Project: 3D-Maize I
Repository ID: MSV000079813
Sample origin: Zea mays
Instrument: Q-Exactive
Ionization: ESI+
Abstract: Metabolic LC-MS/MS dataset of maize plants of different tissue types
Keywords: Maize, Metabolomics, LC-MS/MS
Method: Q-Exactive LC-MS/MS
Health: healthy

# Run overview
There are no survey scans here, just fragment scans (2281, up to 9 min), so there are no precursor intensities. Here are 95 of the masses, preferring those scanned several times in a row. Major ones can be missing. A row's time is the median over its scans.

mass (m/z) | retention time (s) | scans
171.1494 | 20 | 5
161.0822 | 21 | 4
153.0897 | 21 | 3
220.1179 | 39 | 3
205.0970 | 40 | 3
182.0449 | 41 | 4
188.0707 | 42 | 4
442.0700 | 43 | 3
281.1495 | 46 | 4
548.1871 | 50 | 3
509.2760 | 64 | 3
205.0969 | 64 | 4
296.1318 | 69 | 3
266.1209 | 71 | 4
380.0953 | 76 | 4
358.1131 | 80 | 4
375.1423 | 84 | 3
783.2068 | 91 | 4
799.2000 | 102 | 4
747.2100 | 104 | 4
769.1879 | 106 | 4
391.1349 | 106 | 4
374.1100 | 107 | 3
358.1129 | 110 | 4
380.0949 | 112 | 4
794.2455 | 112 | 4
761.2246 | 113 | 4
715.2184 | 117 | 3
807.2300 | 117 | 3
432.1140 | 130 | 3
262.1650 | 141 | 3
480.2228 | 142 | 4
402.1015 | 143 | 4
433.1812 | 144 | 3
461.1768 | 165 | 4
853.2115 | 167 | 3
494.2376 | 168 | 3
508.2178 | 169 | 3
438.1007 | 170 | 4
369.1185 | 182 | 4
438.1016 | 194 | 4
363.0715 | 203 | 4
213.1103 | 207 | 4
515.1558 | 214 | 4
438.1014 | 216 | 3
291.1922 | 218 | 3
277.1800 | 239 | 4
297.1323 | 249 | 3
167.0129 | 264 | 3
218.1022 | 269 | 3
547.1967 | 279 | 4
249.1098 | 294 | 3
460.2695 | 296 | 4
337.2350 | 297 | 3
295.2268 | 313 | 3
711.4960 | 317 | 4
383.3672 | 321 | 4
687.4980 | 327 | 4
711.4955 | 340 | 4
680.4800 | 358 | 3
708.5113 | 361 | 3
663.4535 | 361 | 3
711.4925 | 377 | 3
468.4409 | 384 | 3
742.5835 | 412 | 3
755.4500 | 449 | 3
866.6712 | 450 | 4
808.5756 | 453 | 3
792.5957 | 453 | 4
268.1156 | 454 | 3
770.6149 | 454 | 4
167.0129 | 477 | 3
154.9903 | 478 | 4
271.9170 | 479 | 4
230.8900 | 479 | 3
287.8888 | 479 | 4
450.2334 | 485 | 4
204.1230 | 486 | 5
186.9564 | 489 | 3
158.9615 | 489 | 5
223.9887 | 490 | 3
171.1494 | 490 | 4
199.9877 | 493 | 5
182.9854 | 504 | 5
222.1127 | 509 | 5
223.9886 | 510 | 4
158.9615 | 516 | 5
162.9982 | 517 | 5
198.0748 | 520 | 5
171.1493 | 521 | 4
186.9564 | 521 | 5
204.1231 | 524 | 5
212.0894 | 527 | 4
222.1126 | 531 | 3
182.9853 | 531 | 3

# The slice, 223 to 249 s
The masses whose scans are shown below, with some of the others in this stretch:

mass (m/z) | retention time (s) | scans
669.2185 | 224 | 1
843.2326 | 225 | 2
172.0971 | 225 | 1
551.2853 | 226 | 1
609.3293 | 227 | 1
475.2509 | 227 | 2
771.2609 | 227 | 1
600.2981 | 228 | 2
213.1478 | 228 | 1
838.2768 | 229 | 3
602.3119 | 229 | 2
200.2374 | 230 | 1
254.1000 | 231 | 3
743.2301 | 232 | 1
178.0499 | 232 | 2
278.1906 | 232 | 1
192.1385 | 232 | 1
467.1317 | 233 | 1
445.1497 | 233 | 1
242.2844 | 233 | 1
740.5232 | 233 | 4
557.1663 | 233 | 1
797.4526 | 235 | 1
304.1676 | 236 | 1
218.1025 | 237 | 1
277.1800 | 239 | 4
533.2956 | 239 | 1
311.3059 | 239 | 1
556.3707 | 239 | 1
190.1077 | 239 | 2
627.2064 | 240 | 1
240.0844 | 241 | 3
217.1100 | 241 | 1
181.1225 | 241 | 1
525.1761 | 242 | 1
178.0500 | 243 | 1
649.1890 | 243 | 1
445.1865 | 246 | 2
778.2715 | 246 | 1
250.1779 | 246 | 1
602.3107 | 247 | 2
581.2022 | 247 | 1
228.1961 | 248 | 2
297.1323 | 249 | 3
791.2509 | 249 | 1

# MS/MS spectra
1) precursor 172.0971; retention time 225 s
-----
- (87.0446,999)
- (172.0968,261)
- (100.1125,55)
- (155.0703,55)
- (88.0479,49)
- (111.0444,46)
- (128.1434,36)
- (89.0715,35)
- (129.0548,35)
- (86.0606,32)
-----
Composition C8H14NO3+; not identified further. (p = 0.99).
Annotated peaks: 172.0968 precursor; 155.0703 C8H11O3+ loss of NH3; 111.0444 C6H7O2+ loss of C2H7NO; 100.1125 C6H14N+ loss of C2O3; 87.0446 C4H7O2+ loss of C4H7NO

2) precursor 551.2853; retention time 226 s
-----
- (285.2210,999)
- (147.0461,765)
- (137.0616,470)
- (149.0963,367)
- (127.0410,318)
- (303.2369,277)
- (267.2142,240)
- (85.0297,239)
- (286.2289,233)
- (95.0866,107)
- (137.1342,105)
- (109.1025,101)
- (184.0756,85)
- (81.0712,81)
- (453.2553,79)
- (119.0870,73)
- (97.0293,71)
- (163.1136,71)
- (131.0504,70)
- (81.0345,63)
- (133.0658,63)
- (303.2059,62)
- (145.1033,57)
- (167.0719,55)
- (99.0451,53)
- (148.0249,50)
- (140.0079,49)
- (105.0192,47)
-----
Likely formula C29H42O10 ([M+H]+, ion C29H43O10+).

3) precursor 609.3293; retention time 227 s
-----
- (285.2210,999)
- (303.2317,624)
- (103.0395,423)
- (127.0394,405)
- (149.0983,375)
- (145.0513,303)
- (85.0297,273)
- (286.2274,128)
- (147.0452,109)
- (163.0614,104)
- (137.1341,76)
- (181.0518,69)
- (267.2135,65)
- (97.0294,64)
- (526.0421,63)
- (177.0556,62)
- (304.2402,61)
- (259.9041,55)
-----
Composition C32H49O11+; not identified further. (p = 0.92).
Annotated peaks: 303.2317 C20H31O2+; 285.2210 C20H29O+; 177.0556 C10H9O3+; 163.0614 C6H11O5+; 147.0452 C9H7O2+; 127.0394 C6H7O3+; 103.0395 C4H7O3+; 97.0294 C5H5O2+

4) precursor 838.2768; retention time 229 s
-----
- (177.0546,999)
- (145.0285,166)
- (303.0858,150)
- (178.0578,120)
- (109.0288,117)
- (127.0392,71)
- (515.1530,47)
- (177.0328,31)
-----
Smiglaside C (Not validated), COc1cc(C=CC(=O)OCC2OC(CO)(OC3OC(COC(C)=O)C(OC(C)=O)C(O)C3OC(C)=O)C(OC(=O)C=Cc3ccc(O)c(OC)c3)C2O)ccc1O or a close isomer (C38H44O20, [M+NH4]+). (p = 0.98). Likely class: Carboxylic acids and derivatives.
Annotated peaks: 303.0858 C16H15O6+; 177.0546 C10H9O3+; 145.0285 C9H5O2+; 127.0392 C6H7O3+; 109.0288 C6H5O2+
Chance of each structure for C38H44O20 [M+NH4]+: Smiglaside C (Not validated), COc1cc(C=CC(=O)OCC2OC(CO)(OC3OC(COC(C)=O)C(OC(C)=O)C(O)C3OC(C)=O)C(OC(=O)C=Cc3ccc(O)c(OC)c3)C2O)ccc1O 35%; COc1cc(C=CC(=O)OCC2OC(COC(C)=O)(OC3OC(COC(C)=O)C(O)C(O)C3O)C(OC(=O)C=Cc3ccc(O)c(OC)c3)C2OC(C)=O)ccc1O 3%; something else 62%

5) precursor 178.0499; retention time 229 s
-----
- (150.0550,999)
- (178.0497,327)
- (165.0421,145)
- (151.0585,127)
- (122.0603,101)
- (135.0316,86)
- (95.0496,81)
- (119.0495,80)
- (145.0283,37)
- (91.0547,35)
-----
Composition C9H8NO3+; not identified further. (p = 1.00).
Annotated peaks: 178.0497 precursor; 165.0421 C8H7NO3+•; 150.0550 C8H8NO2+ loss of CO; 122.0603 C7H8NO+ loss of C2O2; 119.0495 C8H7O+ loss of CHNO2; 95.0496 C6H7O+ loss of C3HNO2

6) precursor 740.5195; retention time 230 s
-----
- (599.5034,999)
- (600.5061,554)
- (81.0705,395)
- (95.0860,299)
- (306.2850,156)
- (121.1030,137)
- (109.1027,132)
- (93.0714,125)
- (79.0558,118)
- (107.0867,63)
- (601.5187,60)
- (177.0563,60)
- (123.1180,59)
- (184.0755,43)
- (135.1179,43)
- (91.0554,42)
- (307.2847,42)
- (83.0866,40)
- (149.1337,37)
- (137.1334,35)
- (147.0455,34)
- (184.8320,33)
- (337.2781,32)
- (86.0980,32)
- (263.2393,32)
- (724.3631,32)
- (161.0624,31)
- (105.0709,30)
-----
Lipid: PE 36:4 (C41H74NO8P, [M+H]+). Sum composition; the individual chains are not resolved.
Annotated peaks: 601.5187 C39H69O4+; 599.5034 C39H67O4+; 135.1179 C10H15+; 123.1180 C9H15+; 107.0867 C8H11+; 95.0860 C7H11+; 91.0554 C7H7+; 81.0705 C6H9+

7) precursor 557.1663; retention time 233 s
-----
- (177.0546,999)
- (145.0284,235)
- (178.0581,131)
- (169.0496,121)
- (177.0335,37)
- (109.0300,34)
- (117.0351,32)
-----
Composition C28H29O12+; not identified further. (p = 0.91). Likely class: Cinnamic acids and derivatives.
Annotated peaks: 177.0546 C10H9O3+; 169.0496 C8H9O4+; 145.0284 C9H5O2+

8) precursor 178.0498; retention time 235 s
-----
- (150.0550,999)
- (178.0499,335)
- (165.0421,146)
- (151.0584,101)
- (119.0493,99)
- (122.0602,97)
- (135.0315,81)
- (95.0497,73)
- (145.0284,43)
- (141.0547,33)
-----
Composition C9H8NO3+; not identified further. (p = 1.00).
Annotated peaks: 178.0499 precursor; 165.0421 C8H7NO3+•; 150.0550 C8H8NO2+ loss of CO; 122.0602 C7H8NO+ loss of C2O2; 119.0493 C8H7O+ loss of CHNO2; 95.0497 C6H7O+ loss of C3HNO2

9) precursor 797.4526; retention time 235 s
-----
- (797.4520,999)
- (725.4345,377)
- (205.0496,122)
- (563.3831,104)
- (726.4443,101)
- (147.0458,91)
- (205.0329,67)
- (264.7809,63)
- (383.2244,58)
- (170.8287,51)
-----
Best ion formula, uncertain: C38H62N8NaO9+. (p = 0.51).
Annotated peaks: 797.4520 precursor; 726.4443 C37H61N5NaO8+ loss of CHN3O

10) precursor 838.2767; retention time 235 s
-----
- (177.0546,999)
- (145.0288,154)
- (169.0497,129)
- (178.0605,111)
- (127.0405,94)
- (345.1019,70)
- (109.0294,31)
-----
Smiglaside C (Not validated), COc1cc(C=CC(=O)OCC2OC(CO)(OC3OC(COC(C)=O)C(OC(C)=O)C(O)C3OC(C)=O)C(OC(=O)C=Cc3ccc(O)c(OC)c3)C2O)ccc1O or a close isomer (C38H44O20, [M+NH4]+). (p = 0.95). Likely class: Carboxylic acids and derivatives.
Annotated peaks: 177.0546 C10H9O3+; 169.0497 C8H9O4+; 145.0288 C9H5O2+
Chance of each structure for C38H44O20 [M+NH4]+: Smiglaside C (Not validated), COc1cc(C=CC(=O)OCC2OC(CO)(OC3OC(COC(C)=O)C(OC(C)=O)C(O)C3OC(C)=O)C(OC(=O)C=Cc3ccc(O)c(OC)c3)C2O)ccc1O 34%; COc1cc(C=CC(=O)OCC2OC(COC(C)=O)(OC3OC(COC(C)=O)C(O)C(O)C3O)C(OC(=O)C=Cc3ccc(O)c(OC)c3)C2OC(C)=O)ccc1O 3%; something else 63%

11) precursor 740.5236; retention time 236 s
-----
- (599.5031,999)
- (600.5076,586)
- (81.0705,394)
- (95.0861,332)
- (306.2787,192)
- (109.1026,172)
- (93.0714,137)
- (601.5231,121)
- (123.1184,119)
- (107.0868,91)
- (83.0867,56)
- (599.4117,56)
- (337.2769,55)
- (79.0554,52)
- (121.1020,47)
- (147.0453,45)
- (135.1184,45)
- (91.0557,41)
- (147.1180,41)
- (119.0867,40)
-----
Level 3: PE 36:4 | C41H74NO8P | [M+H]+.
Annotated peaks: 601.5231 C39H69O4+; 599.5031 C39H67O4+; 599.4117 C33H60O7P+; 306.2787 C20H36NO+; 147.1180 C11H15+; 147.0453 C9H7O2+; 121.1020 C9H13+; 95.0861 C7H11+; 83.0867 C6H11+; 81.0705 C6H9+; 79.0554 C6H7+

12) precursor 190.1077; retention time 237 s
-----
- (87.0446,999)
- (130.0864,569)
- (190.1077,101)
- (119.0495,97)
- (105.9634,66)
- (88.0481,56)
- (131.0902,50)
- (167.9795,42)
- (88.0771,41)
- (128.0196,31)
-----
Composition C8H16NO4+; not identified further. (p = 1.00). Likely class: Carboxylic acids and derivatives.
Annotated peaks: 190.1077 precursor; 130.0864 C6H12NO2+ loss of C2H4O2; 119.0495 C8H7O+; 87.0446 C4H7O2+

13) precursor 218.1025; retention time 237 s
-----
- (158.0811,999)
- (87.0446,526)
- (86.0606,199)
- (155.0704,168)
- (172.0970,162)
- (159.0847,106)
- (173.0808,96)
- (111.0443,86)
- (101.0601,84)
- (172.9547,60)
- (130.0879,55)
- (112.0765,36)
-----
Likely formula C9H15NO5 ([M+H]+, ion C9H16NO5+). (p = 0.98). Likely class: Carboxylic acids and derivatives.
Annotated peaks: 173.0808 C8H13O4+ loss of CH3NO; 172.0970 C8H14NO3+ loss of CH2O2; 158.0811 C7H12NO3+ loss of C2H4O2; 155.0704 C8H11O3+ loss of CH5NO2; 111.0443 C6H7O2+; 101.0601 C5H9O2+; 87.0446 C4H7O2+; 86.0606 C4H8NO+
Chance of each structure for C9H15NO5 [M+H]+: 2-[2-acetyloxyethyl(formyl)amino]ethyl acetate, CC(=O)OCCN(C=O)CCOC(C)=O 11%; something else 89%

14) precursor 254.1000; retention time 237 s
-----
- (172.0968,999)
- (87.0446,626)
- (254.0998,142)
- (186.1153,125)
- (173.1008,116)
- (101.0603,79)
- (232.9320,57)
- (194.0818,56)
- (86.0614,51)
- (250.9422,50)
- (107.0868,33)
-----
Likely formula C10H17NO5 ([M+Na]+, ion C10H17NNaO5+). (p = 0.91). Likely class: Carboxylic acids and derivatives. Another ion of the same compound would help confirm this.
Annotated peaks: 254.0998 precursor; 194.0818 C10H12NO3+; 172.0968 C8H14NO3+ loss of C2H3NaO2; 101.0603 C5H9O2+; 87.0446 C4H7O2+

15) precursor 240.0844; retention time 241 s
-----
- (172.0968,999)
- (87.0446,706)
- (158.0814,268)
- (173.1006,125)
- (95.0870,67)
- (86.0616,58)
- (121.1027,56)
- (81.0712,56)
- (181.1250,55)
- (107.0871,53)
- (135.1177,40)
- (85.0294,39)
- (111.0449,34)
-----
Likely formula C9H15NO5 ([M+Na]+, ion C9H15NNaO5+). (p = 0.92). Likely class: Carboxylic acids and derivatives. Another ion of the same compound would help confirm this.
Annotated peaks: 172.0968 C8H14NO3+ loss of CHNaO2; 158.0814 C7H12NO3+ loss of C2H3NaO2; 87.0446 C4H7O2+

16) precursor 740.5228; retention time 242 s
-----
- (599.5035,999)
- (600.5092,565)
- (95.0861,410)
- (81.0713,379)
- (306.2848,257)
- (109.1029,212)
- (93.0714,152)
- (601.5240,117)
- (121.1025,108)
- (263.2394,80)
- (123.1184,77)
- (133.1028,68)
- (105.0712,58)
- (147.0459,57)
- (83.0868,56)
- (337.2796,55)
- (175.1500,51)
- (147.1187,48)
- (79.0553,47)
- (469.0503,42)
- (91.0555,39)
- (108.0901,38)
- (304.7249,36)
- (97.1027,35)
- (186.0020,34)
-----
phosphatidylethanolamine; PE 36:4; C41H74NO8P; [M+H]+.
Annotated peaks: 599.5035 C39H67O4+; 121.1025 C9H13+; 105.0712 C8H9+; 95.0861 C7H11+; 79.0553 C6H7+

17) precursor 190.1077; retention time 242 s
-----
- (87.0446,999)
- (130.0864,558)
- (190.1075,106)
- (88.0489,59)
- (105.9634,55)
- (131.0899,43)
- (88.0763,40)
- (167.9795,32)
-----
Composition C8H16NO4+; not identified further. (p = 1.00). Likely class: Carboxylic acids and derivatives.
Annotated peaks: 190.1075 precursor; 130.0864 C6H12NO2+ loss of C2H4O2; 88.0763 C4H10NO+; 87.0446 C4H7O2+

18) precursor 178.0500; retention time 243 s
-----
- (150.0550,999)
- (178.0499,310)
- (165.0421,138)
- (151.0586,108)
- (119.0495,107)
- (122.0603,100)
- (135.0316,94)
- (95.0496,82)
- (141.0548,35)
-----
Composition C9H8NO3+; not identified further. (p = 1.00).
Annotated peaks: 178.0499 precursor; 165.0421 C8H7NO3+•; 150.0550 C8H8NO2+ loss of CO; 122.0603 C7H8NO+ loss of C2O2; 119.0495 C8H7O+ loss of CHNO2; 95.0496 C6H7O+ loss of C3HNO2

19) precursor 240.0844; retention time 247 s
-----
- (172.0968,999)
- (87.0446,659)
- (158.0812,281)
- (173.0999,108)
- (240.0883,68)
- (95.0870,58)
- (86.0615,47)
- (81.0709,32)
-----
Likely formula C9H15NO5 ([M+Na]+, ion C9H15NNaO5+). (p = 0.92). Likely class: Carboxylic acids and derivatives. Another ion of the same compound would help confirm this.
Annotated peaks: 172.0968 C8H14NO3+ loss of CHNaO2; 158.0812 C7H12NO3+ loss of C2H3NaO2; 87.0446 C4H7O2+

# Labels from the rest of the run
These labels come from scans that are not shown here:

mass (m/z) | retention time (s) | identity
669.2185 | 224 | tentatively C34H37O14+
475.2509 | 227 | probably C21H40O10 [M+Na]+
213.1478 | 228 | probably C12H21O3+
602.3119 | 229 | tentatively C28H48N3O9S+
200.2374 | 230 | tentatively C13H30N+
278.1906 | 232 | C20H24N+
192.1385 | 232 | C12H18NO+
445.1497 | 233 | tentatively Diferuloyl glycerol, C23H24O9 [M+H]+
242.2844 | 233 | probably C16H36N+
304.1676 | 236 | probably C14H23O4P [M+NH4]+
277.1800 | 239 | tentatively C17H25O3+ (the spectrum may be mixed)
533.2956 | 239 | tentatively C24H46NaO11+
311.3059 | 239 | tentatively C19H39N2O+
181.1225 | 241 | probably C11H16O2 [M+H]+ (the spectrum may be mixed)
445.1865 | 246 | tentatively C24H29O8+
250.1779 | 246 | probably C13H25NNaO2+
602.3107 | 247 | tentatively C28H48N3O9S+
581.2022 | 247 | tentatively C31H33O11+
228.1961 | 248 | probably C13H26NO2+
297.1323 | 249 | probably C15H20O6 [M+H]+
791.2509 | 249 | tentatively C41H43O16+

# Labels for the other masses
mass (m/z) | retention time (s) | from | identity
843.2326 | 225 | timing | probably [M+Na]+ of the molecule that gives 838.2768 (Smiglaside C (Not validated) or an isomer)
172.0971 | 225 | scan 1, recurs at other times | C8H14NO3+ (perhaps background, or a peak's tail)
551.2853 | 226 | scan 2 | probably C29H42O10 [M+H]+
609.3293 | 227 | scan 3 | C32H49O11+
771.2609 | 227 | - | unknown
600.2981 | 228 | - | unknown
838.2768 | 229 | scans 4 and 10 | Smiglaside C (Not validated) or an isomer, C38H44O20 [M+NH4]+
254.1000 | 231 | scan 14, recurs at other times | probably C10H17NO5 [M+Na]+ (perhaps background, or a peak's tail)
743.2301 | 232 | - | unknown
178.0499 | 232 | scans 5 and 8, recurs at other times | C9H8NO3+ (perhaps background, or a peak's tail)
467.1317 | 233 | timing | probably [M+Na]+ of the molecule that gives 445.1497 (tentatively Diferuloyl glycerol)
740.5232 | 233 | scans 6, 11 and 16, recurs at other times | PE 36:4, C41H74NO8P [M+H]+ (perhaps background, or a peak's tail)
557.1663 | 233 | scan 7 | C28H29O12+
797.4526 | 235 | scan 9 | tentatively C38H62N8NaO9+
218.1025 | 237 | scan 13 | probably C9H15NO5 [M+H]+
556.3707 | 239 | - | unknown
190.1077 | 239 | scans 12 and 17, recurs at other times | C8H16NO4+ (perhaps background, or a peak's tail)
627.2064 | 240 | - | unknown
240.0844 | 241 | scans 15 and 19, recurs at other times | probably C9H15NO5 [M+Na]+ (perhaps background, or a peak's tail)
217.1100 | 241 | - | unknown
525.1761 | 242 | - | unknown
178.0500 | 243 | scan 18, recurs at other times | C9H8NO3+ (perhaps background, or a peak's tail)
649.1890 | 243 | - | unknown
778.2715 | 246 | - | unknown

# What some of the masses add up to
- At 229 s, 2 masses probably come from one molecule, Smiglaside C (Not validated) or an isomer (C38H44O20): 838.2768 [M+NH4]+ and 843.2326 [M+Na]+.
- At 233 s, 2 masses probably come from one molecule, tentatively Diferuloyl glycerol (C23H24O9): 445.1497 [M+H]+ and 467.1317 [M+Na]+.